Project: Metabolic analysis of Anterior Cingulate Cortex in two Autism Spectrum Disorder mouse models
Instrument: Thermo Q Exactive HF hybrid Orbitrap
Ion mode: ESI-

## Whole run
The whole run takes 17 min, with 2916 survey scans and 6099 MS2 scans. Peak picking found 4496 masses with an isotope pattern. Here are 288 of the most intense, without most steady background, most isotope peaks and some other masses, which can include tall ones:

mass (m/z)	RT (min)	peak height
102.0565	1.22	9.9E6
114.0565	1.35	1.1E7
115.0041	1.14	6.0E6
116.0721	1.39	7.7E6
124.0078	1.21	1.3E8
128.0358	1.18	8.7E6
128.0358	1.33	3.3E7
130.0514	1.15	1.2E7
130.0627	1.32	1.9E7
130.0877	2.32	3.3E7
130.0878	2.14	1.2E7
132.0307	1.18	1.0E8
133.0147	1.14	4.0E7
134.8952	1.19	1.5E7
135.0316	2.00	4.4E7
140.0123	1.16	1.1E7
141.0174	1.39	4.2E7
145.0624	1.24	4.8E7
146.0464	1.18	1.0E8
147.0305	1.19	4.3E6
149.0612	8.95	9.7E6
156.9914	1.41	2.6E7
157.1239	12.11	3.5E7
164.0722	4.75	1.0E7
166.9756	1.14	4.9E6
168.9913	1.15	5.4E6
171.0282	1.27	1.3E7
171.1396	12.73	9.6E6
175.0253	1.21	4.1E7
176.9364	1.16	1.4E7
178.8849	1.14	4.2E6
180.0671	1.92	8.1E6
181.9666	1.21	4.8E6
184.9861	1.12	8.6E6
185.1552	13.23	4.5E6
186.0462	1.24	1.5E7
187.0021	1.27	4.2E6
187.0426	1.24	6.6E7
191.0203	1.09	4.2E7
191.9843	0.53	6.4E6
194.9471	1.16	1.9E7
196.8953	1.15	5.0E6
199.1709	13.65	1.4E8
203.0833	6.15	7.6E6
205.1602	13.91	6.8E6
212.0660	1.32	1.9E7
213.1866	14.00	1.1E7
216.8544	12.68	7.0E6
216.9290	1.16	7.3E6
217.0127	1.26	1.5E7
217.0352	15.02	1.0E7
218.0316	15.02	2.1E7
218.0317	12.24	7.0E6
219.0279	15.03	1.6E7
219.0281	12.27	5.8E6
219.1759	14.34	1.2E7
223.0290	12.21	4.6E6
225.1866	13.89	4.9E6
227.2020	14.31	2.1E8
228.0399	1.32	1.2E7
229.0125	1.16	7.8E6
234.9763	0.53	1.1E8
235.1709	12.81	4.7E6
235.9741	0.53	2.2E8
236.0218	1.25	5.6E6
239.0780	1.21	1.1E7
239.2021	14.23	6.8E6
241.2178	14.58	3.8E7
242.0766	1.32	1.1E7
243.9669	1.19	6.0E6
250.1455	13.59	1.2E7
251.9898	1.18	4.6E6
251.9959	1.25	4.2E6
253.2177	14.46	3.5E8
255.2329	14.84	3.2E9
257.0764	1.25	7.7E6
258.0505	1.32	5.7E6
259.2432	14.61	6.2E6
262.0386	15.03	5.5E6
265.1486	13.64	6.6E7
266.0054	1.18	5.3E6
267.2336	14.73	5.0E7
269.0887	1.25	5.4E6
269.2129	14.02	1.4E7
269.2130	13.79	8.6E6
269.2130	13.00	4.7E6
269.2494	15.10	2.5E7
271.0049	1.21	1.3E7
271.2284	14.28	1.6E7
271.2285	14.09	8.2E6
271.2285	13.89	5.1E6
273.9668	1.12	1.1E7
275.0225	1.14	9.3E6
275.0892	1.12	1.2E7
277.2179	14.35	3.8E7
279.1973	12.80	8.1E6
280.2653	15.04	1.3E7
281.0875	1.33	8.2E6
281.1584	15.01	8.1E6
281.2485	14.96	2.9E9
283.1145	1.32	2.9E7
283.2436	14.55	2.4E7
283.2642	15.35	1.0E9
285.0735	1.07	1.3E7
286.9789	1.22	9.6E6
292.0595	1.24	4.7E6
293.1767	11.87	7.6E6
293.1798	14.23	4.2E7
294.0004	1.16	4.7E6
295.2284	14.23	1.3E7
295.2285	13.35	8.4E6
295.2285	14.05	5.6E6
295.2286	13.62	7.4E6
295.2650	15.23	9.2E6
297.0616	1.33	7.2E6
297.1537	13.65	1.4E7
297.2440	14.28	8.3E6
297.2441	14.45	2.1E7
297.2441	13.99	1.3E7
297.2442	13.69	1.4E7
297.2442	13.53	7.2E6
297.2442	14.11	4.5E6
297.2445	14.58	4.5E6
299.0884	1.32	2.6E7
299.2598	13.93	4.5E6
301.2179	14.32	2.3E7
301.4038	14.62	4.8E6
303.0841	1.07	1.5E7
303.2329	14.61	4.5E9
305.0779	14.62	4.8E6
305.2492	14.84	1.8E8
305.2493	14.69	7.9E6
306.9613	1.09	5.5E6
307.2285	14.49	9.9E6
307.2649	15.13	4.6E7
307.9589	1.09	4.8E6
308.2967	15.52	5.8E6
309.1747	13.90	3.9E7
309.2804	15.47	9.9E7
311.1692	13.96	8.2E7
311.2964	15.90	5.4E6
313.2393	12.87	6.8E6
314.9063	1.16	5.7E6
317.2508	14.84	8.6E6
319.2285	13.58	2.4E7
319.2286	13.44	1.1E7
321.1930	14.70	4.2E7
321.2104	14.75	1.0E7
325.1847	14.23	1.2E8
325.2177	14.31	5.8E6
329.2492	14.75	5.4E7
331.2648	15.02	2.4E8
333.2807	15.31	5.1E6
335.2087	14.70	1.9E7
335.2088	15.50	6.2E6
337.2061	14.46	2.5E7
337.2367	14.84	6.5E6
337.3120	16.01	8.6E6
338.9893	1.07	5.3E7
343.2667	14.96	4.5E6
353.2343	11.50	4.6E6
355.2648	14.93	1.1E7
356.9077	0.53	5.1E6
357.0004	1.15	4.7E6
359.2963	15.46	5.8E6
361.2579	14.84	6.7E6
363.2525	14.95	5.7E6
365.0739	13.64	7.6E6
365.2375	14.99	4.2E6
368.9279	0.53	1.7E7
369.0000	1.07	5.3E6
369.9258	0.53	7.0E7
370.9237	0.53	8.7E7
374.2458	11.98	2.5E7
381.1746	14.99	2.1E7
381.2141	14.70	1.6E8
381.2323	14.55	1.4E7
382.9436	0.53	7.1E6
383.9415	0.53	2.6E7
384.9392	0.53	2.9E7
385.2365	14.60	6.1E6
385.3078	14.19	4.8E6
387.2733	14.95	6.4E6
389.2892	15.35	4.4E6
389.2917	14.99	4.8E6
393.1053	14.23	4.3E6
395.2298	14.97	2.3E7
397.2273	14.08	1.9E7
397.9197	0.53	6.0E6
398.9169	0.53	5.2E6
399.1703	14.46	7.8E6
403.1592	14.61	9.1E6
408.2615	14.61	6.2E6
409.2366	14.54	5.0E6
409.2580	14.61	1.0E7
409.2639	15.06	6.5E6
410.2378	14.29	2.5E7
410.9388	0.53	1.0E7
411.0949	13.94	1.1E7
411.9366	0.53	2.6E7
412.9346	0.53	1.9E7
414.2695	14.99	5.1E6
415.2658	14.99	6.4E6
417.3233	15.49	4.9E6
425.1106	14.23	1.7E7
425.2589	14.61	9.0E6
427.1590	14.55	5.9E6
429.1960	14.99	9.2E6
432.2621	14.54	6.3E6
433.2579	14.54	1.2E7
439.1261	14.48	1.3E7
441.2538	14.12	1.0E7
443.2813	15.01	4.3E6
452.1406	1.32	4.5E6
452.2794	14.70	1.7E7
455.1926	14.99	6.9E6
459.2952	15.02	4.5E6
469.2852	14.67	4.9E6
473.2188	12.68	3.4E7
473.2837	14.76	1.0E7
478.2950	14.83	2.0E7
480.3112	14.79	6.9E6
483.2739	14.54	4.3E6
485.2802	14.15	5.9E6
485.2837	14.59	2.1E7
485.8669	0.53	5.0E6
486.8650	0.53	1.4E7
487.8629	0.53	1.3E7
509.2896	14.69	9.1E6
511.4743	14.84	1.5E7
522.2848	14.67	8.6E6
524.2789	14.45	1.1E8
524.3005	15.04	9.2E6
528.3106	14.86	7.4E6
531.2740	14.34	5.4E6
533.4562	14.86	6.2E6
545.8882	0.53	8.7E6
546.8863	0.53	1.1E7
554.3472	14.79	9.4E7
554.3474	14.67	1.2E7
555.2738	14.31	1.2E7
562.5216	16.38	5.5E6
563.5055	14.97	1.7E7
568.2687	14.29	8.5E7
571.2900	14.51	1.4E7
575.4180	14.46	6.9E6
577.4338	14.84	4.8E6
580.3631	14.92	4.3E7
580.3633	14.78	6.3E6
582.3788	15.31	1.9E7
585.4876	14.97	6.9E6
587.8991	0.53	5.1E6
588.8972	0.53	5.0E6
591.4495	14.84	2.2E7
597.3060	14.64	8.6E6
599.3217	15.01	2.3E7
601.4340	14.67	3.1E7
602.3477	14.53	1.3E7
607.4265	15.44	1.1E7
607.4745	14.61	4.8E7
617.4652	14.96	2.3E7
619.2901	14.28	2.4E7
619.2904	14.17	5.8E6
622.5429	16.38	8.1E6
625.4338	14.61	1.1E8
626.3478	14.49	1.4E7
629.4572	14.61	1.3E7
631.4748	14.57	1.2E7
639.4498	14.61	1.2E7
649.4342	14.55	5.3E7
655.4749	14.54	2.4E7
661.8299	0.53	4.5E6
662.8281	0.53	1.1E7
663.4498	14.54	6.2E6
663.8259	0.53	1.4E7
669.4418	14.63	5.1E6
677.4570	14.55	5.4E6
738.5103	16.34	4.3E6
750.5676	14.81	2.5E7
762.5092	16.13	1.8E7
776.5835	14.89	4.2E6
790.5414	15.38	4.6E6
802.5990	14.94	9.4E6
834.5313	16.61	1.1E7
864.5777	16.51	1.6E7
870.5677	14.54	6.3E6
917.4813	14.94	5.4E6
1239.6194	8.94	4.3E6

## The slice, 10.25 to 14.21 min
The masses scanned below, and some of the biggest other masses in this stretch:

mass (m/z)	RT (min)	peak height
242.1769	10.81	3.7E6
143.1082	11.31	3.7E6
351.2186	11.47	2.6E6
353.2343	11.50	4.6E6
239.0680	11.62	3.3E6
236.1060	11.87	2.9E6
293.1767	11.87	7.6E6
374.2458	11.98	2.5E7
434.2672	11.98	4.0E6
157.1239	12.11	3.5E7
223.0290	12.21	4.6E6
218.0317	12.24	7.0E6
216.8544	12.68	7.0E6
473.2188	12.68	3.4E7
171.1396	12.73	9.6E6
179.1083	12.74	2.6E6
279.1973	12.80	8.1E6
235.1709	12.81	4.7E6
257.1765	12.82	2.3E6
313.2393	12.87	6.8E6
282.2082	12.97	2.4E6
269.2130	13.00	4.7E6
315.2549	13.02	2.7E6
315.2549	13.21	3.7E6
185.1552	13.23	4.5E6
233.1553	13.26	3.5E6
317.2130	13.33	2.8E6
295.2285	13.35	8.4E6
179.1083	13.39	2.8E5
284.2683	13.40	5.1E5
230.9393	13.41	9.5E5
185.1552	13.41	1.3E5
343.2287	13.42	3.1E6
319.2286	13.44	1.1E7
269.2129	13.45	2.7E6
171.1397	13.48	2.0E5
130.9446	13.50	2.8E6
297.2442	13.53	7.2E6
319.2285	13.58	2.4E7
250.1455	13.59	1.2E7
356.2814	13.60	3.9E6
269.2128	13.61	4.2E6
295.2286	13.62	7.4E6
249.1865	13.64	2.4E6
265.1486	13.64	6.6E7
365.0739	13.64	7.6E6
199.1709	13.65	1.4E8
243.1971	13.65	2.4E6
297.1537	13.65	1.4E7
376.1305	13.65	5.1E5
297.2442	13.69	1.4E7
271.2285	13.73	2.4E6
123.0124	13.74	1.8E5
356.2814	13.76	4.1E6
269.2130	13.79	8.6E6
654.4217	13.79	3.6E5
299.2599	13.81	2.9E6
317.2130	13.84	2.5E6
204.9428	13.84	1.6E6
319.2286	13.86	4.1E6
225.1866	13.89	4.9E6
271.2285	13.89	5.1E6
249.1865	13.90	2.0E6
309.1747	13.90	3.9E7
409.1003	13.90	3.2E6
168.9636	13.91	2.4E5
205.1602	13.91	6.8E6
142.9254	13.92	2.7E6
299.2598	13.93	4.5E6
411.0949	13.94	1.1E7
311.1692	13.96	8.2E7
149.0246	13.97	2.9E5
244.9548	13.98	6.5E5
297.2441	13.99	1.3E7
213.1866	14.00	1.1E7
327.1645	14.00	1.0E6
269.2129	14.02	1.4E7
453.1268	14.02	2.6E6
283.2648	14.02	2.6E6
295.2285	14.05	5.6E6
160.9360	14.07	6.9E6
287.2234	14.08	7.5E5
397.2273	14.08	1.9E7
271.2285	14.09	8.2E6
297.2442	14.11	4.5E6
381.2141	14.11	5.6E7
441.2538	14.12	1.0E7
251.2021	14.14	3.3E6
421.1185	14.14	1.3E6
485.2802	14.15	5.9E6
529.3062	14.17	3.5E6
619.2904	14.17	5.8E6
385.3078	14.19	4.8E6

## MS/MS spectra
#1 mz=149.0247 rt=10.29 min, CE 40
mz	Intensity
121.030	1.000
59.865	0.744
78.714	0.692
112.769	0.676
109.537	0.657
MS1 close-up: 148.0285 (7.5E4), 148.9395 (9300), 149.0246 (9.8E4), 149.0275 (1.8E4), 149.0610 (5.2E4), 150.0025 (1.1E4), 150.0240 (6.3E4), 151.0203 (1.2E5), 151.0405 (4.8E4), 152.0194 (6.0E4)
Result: Ion formula probably C8H5O3-. This scan alone may not settle the call. Some main peaks are unassigned, so the spectrum may be mixed.

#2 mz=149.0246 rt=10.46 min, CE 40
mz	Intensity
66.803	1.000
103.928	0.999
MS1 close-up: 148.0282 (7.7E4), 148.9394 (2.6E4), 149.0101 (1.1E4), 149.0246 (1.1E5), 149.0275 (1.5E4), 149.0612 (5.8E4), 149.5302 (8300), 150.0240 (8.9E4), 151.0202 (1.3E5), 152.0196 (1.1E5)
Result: Ion formula probably C8H5O3-. This scan alone may not settle the call. Some main peaks are unassigned, so the spectrum may be mixed. The spectrum may be mixed.

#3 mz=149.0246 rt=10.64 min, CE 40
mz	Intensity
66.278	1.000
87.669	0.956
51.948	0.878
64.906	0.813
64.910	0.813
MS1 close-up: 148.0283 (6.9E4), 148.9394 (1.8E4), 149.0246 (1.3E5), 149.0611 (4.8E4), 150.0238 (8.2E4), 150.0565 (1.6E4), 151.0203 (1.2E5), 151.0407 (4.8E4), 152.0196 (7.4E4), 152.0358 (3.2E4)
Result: Ion formula probably C8H5O3-. Some main peaks are unassigned, so the spectrum may be mixed.

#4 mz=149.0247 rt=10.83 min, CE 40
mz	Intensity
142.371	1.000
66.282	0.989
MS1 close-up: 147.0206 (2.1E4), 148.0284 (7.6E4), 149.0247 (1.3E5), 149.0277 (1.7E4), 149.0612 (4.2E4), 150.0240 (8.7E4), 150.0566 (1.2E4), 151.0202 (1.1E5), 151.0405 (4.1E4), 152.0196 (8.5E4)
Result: Ion formula probably C8H5O3-. This scan alone may not settle the call. Some main peaks are unassigned, so the spectrum may be mixed.

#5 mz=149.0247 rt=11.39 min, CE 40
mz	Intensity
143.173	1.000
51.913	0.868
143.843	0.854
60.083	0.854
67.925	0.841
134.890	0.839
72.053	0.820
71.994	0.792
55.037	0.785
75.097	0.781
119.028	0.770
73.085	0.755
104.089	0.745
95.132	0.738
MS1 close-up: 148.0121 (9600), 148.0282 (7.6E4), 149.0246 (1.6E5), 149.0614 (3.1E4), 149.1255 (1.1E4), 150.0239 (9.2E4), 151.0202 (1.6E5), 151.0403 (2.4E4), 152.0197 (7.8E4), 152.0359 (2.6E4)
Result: Ion formula C8H5O3-; adduct and structure open. Some main peaks are unassigned, so the spectrum may be mixed.

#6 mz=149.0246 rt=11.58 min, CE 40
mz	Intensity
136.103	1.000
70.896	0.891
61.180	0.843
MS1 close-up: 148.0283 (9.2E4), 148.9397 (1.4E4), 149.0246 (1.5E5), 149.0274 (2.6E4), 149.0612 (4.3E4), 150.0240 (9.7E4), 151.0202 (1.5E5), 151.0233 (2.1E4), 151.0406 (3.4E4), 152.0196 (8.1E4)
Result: Ion formula probably C8H5O3-. This scan alone may not settle the call. Some main peaks are unassigned, so the spectrum may be mixed.

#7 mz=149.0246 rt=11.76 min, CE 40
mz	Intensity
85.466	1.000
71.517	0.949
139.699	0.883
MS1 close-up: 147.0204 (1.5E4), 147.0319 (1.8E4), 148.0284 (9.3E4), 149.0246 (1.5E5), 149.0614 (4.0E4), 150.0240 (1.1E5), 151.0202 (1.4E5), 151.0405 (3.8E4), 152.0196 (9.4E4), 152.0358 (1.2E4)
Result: Ion formula probably C8H5O3-. This scan alone may not settle the call. Some main peaks are unassigned, so the spectrum may be mixed.

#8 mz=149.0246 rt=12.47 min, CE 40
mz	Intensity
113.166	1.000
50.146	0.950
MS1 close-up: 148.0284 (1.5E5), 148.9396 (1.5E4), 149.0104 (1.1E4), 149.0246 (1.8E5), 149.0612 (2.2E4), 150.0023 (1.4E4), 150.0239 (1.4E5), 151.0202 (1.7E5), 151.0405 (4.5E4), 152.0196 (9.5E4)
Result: Ion formula probably C8H5O3-. This scan alone may not settle the call. Some main peaks are unassigned, so the spectrum may be mixed.

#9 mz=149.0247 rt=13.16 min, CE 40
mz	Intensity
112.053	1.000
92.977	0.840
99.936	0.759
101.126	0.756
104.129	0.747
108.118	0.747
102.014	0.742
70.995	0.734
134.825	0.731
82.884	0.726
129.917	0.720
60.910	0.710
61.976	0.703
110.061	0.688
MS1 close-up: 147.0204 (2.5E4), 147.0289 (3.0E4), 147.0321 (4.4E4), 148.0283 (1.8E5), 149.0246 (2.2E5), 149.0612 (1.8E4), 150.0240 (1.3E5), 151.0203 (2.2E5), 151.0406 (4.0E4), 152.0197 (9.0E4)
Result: Ion formula probably C8H5O3-. Some main peaks are unassigned, so the spectrum may be mixed.

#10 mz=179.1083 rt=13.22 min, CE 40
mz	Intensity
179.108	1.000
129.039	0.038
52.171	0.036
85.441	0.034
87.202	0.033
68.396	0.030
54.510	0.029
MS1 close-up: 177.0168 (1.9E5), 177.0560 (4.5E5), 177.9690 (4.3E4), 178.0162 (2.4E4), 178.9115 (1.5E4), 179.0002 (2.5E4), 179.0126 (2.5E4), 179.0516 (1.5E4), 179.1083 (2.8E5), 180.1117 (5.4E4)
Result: Ion formula probably C11H15O2-. This scan alone may not settle the call.

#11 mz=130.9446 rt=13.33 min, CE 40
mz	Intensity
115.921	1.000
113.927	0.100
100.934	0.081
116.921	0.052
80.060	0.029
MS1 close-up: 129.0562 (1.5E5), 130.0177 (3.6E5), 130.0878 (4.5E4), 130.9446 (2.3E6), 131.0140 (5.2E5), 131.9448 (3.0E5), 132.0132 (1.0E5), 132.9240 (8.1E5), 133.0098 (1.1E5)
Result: Likely inorganic or metal-containing ion.

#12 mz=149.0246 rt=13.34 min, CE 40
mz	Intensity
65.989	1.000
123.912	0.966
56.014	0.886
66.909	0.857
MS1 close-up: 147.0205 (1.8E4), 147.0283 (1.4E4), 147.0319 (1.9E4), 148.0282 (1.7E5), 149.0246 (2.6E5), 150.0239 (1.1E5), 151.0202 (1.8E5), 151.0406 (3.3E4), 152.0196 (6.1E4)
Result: Ion formula probably C8H5O3-. Some main peaks are unassigned, so the spectrum may be mixed.

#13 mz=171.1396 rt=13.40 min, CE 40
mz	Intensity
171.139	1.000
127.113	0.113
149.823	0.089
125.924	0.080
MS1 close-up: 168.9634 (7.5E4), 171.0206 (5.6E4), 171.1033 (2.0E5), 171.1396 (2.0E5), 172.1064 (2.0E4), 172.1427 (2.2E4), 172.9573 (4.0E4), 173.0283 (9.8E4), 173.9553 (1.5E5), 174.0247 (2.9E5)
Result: Likely formula C10H20O2 ([M-H]-, ion C10H19O2-). The spectrum may be mixed.

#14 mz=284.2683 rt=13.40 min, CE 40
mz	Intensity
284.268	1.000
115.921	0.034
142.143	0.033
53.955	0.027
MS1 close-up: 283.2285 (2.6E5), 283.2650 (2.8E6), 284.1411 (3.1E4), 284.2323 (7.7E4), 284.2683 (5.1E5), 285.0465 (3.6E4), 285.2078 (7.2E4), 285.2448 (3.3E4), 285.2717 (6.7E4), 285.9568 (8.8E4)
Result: Ion formula probably C18H35O2-. What was isolated is the M+1 isotope of that ion.

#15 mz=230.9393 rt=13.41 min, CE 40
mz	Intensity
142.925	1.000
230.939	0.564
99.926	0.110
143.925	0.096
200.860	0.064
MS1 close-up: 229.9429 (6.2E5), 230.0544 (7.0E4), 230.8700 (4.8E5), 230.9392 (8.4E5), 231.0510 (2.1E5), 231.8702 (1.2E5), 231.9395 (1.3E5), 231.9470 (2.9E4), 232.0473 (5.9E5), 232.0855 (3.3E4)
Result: Likely inorganic or metal-containing ion.

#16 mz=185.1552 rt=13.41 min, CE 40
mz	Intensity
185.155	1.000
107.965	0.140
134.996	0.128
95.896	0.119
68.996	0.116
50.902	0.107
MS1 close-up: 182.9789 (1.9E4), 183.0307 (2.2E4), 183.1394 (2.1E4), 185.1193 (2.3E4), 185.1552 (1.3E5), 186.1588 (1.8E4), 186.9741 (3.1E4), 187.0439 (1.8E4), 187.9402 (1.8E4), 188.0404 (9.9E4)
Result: Likely formula C11H22O2 ([M-H]-, ion C11H21O2-).

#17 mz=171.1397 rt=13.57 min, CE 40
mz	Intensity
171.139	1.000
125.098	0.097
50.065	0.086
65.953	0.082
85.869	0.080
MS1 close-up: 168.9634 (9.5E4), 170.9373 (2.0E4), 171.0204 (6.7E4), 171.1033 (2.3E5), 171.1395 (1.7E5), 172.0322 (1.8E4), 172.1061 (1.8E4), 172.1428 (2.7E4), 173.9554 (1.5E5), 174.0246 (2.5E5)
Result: Likely formula C10H20O2 ([M-H]-, ion C10H19O2-). The spectrum may be mixed.

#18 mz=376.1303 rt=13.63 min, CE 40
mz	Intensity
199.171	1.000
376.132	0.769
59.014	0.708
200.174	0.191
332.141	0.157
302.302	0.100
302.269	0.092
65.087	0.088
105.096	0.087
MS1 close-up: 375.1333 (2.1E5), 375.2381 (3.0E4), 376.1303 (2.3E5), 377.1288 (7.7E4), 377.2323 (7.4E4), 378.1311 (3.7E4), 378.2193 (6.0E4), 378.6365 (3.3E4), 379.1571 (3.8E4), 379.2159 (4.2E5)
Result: Precursor loses CO2 to 332.141. Ranked ion formulas (unconfirmed): C12H28NO8P2- 0.09. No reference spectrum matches.

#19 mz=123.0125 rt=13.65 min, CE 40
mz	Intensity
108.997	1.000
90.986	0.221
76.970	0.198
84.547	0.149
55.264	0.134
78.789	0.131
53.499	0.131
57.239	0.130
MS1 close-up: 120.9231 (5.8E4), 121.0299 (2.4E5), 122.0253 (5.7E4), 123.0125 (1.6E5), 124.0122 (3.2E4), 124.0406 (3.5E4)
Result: Ion formula probably C3H7O3S-.
Annotated peaks:
m/z 76.970 CHO2S- (loss of C2H6O)
m/z 90.986 C2H3O2S- (loss of CH4O)
m/z 108.997 C2H5O3S- (loss of CH2)

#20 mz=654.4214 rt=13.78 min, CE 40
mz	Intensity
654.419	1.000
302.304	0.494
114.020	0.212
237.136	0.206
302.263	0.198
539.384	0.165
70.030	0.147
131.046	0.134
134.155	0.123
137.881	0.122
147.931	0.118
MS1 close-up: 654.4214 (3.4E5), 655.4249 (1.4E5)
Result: Formula: undetermined. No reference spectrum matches.

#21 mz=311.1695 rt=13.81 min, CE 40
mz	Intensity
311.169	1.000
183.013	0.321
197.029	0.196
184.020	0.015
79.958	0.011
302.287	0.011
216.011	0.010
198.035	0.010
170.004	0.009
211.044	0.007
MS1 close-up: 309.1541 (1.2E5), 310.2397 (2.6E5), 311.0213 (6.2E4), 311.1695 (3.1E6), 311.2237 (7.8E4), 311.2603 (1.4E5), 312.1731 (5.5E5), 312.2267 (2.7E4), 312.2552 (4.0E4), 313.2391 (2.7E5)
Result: Likely formula C17H28O3S ([M-H]-, ion C17H27O3S-). Likely class: Benzene and substituted derivatives.
Ranked candidates for C17H28O3S [M-H]-:
13% 4-undecan-3-ylbenzenesulfonic acid, CCCCCCCCC(CC)c1ccc(S(=O)(=O)O)cc1
11% 4-undecan-6-ylbenzenesulfonic acid, CCCCCC(CCCCC)c1ccc(S(=O)(=O)O)cc1
7% C11-LAS, CCCCCCC(CCCC)c1ccc(S(=O)(=O)O)cc1
7% 4-undecan-2-ylbenzenesulfonic acid, CCCCCCCCCC(C)c1ccc(S(=O)(=O)O)cc1
62% something else
Annotated peaks:
m/z 183.013 C8H7O3S-
m/z 197.029 C9H9O3S-
m/z 311.169 precursor

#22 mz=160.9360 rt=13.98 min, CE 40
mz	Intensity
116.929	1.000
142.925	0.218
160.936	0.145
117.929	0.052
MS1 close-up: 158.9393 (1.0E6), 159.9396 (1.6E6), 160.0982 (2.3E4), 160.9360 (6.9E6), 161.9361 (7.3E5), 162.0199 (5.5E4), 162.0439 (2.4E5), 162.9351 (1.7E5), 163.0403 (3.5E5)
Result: Likely inorganic or metal-containing ion.

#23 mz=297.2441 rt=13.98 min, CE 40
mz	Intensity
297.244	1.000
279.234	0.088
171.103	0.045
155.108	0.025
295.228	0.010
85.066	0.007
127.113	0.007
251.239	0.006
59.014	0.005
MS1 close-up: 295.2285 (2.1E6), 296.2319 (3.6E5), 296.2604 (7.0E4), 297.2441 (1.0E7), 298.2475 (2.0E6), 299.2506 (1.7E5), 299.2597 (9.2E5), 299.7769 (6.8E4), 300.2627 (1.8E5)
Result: Ion formula C18H33O3-; adduct and structure open. Likely class: Fatty Acyls.
Annotated peaks:
m/z 59.014 C2H3O2-
m/z 85.066 C5H9O-
m/z 127.113 C8H15O-
m/z 155.108 C9H15O2-
m/z 171.103 C9H15O3-
m/z 251.239 C17H31O- (loss of CH2O2)
m/z 279.234 C18H31O2- (loss of H2O)
m/z 297.244 precursor

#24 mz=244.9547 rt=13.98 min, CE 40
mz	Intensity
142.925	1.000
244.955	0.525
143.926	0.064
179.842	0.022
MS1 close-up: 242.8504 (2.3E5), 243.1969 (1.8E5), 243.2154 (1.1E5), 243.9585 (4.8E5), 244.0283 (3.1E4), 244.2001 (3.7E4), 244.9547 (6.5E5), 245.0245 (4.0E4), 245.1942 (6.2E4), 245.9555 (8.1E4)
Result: Likely inorganic or metal-containing ion.

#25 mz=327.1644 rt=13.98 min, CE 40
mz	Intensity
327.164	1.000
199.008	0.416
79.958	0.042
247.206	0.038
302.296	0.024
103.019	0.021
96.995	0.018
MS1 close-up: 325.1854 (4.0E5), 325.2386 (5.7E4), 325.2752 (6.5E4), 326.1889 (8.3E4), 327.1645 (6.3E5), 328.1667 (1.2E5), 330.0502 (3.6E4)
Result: Likely formula C17H28O4S ([M-H]-, ion C17H27O4S-).
Annotated peaks:
m/z 199.008 C8H7O4S-
m/z 327.164 precursor

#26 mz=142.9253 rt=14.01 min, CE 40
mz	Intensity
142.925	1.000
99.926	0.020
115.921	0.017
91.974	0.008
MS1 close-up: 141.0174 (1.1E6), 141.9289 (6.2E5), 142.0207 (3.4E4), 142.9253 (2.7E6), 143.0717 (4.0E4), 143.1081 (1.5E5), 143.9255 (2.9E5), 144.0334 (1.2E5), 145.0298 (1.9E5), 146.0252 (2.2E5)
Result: Ion formula probably C3BrN2-. This scan alone may not settle the call.

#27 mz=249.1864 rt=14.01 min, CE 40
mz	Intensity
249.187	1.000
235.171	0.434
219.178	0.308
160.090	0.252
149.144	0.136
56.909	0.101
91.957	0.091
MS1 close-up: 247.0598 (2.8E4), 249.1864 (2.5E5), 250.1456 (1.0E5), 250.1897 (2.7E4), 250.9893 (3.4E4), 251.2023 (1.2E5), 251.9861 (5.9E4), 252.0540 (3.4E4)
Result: Ion formula C16H25O2-; adduct and structure open. This scan alone may not settle the call.
Annotated peaks:
m/z 160.090 C11H12O-•
m/z 235.171 C15H23O2- (loss of CH2)
m/z 249.187 precursor

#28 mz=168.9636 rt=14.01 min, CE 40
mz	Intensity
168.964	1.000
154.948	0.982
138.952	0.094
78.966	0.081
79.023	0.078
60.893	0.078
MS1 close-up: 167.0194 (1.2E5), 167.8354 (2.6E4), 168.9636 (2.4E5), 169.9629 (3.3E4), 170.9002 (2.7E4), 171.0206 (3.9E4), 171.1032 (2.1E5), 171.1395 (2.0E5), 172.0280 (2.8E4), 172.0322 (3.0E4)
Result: Likely inorganic or metal-containing ion. This scan alone may not settle the call.

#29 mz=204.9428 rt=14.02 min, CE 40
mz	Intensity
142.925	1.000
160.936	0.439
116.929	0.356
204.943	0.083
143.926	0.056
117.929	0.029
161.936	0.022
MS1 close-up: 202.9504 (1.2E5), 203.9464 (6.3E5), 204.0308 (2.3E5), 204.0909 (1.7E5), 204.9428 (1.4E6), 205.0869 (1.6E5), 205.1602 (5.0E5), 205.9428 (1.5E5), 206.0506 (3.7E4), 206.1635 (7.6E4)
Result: Likely inorganic or metal-containing ion.

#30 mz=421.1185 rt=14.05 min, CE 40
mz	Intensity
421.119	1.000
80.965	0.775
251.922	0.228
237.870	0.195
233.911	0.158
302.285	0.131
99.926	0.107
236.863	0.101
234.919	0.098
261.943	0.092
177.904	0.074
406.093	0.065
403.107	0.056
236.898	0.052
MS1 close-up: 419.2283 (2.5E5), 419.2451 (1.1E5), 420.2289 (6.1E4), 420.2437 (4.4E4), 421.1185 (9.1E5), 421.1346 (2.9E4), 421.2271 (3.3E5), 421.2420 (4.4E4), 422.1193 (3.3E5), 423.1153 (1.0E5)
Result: Ranked ion formulas (unconfirmed): C17H25O10S- 0.12. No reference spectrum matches.

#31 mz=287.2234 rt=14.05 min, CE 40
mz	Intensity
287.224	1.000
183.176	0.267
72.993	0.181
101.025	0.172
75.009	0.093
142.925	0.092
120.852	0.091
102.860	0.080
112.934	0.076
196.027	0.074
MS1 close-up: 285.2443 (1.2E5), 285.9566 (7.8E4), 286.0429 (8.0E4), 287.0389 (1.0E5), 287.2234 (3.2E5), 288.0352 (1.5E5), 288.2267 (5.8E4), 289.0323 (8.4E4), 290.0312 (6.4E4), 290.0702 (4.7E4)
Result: Ion formula C16H31O4-; adduct and structure open.
Annotated peaks:
m/z 72.993 C2HO3-
m/z 75.009 C2H3O3-
m/z 101.025 C4H5O3-
m/z 183.176 C12H23O-
m/z 287.224 precursor

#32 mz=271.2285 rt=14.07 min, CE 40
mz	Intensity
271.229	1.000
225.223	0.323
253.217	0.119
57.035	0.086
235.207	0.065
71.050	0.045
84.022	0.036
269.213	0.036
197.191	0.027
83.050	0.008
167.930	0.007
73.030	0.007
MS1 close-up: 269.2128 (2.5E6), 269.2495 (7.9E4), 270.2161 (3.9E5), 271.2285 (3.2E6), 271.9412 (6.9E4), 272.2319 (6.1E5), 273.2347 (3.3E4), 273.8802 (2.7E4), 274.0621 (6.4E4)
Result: Ion formula C16H31O3-; adduct and structure open. Likely class: Fatty Acyls.
Annotated peaks:
m/z 57.035 C3H5O-
m/z 71.050 C4H7O-
m/z 197.191 C13H25O- (loss of C3H6O2)
m/z 225.223 C15H29O- (loss of CH2O2)
m/z 235.207 C16H27O- (loss of 2 H2O)
m/z 253.217 C16H29O2- (loss of H2O)
m/z 271.229 precursor

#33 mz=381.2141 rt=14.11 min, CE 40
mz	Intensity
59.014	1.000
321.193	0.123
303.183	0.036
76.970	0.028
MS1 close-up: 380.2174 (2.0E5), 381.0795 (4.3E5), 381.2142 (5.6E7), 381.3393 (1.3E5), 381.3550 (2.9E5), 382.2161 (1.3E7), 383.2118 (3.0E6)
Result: Precursor ion composition C17H33O9-; no structure assigned.
Annotated peaks:
m/z 59.014 C2H3O2-
m/z 321.193 C15H29O7- (loss of C2H4O2)

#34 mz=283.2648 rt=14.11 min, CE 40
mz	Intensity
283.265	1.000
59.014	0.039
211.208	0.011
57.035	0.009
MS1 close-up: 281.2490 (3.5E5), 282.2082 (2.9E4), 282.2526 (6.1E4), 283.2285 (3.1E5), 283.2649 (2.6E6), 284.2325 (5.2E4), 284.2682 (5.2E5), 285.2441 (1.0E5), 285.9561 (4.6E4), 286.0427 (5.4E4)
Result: Ion formula C18H35O2-; adduct and structure open. May be an in-source fragment.
Annotated peaks:
m/z 57.035 C3H5O-
m/z 59.014 C2H3O2-
m/z 211.208 C14H27O- (loss of C4H8O)
m/z 283.265 precursor

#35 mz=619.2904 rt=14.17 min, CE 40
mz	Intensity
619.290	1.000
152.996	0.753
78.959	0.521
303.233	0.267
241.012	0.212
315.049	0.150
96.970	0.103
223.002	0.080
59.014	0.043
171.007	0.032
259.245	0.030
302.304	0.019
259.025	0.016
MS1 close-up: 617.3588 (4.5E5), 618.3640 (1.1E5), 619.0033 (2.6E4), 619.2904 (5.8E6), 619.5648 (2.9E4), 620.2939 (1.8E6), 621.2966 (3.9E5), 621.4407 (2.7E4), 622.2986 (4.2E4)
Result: Fragments are those of a lysophosphatidylinositol. Mass fits LPI 20:4, C29H49O12P, as [M-H]-.
Annotated peaks:
m/z 59.014 C2H3O2-
m/z 78.959 O3P-
m/z 96.970 H2O4P-
m/z 152.996 C3H6O5P-
m/z 171.007 C3H8O6P-
m/z 223.002 C6H8O7P-
m/z 241.012 C6H10O8P-
m/z 303.233 C20H31O2-
m/z 315.049 C9H16O10P-
m/z 619.290 precursor

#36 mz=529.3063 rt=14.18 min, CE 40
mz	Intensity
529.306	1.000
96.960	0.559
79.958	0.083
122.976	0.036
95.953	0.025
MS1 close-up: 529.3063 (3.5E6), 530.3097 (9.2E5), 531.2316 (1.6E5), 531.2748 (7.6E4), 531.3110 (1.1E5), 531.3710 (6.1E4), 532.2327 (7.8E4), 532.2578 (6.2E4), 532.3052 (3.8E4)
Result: Likely formula C24H50O10S ([M-H]-, ion C24H49O10S-). Likely class: Organic sulfuric acids and derivatives.
Ranked candidates for C24H50O10S [M-H]-:
48% CCCCCCCCCCCCOCCOCCOCCOCCOCCOCCOS(=O)(=O)O
52% something else
Annotated peaks:
m/z 96.960 HO4S-
m/z 122.976 C2H3O4S-
m/z 529.306 precursor

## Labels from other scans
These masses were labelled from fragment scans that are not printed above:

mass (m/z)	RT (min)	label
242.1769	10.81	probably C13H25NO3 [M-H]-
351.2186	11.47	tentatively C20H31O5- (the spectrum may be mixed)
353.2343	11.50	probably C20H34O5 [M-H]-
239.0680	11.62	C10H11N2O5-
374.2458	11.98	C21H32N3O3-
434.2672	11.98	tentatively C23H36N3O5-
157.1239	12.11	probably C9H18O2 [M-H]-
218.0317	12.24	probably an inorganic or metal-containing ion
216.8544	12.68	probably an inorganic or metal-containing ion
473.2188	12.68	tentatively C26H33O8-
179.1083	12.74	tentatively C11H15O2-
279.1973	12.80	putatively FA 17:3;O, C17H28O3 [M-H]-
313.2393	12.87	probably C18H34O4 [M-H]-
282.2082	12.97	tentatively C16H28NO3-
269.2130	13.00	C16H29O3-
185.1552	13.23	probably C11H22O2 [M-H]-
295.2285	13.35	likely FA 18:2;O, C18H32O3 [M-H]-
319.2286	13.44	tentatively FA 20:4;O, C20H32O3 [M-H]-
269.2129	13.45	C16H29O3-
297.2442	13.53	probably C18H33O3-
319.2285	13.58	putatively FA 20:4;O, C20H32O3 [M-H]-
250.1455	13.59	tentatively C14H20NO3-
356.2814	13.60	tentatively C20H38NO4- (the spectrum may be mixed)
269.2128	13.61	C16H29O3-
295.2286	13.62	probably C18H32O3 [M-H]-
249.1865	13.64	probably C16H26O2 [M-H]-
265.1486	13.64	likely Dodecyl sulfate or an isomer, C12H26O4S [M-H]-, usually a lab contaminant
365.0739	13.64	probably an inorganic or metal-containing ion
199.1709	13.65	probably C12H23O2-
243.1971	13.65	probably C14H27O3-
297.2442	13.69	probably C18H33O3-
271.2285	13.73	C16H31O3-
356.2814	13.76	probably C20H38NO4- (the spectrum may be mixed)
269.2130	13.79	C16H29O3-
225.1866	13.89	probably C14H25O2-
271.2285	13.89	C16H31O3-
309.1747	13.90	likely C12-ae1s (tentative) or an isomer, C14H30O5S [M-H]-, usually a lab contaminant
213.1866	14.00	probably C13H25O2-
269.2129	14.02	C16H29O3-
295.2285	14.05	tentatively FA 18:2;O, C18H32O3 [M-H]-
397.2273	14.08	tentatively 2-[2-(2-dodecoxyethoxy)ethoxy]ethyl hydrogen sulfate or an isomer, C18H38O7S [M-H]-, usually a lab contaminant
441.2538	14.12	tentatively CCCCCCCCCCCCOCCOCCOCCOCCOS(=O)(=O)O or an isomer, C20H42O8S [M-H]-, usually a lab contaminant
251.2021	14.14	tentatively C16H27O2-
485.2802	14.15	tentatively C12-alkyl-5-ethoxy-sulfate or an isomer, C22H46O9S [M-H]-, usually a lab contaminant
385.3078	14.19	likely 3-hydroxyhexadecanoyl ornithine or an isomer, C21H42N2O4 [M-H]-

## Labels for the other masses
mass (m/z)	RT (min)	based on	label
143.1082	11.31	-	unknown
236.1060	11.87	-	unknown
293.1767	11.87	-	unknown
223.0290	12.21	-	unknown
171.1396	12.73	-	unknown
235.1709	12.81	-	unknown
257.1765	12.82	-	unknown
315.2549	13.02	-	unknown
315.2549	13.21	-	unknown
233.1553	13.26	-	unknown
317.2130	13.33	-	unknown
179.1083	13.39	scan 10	tentatively C11H15O2-
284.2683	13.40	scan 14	perhaps an isotope peak of C18H35O2-
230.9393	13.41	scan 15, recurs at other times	probably an inorganic or metal-containing ion (perhaps background, or a peak's tail)
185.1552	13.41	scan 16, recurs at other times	probably C11H22O2 [M-H]- (perhaps background, or a peak's tail)
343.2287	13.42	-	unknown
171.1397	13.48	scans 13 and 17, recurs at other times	probably C10H20O2 [M-H]- (the spectrum may be mixed) (perhaps background, or a peak's tail)
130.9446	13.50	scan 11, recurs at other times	probably an inorganic or metal-containing ion (perhaps background, or a peak's tail)
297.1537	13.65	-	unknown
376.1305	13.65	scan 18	unknown
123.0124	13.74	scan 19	tentatively C3H7O3S-
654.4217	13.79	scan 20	unknown
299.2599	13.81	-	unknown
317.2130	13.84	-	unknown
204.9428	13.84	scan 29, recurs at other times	probably an inorganic or metal-containing ion (perhaps background, or a peak's tail)
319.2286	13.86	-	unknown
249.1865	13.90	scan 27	probably C16H25O2-
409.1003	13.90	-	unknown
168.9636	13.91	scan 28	probably an inorganic or metal-containing ion
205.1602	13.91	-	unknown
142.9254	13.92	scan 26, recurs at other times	tentatively C3BrN2- (perhaps background, or a peak's tail)
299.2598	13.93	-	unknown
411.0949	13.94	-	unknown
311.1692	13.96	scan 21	probably C17H28O3S [M-H]-
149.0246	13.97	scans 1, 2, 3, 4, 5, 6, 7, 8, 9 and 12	tentatively C8H5O3- (the spectrum may be mixed)
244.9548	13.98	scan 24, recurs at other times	probably an inorganic or metal-containing ion (perhaps background, or a peak's tail)
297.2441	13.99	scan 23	C18H33O3-
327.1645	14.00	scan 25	probably C17H28O4S [M-H]-
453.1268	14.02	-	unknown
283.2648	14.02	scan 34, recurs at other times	C18H35O2- (perhaps background, or a peak's tail)
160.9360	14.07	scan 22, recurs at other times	probably an inorganic or metal-containing ion (perhaps background, or a peak's tail)
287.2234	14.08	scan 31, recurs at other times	C16H31O4- (perhaps background, or a peak's tail)
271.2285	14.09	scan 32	C16H31O3-
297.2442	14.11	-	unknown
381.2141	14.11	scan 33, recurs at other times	C17H33O9- (perhaps background, or a peak's tail)
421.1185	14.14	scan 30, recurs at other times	unknown (perhaps background, or a peak's tail)
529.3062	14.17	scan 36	probably C24H50O10S [M-H]-
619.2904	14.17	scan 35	LPI 20:4, C29H49O12P [M-H]-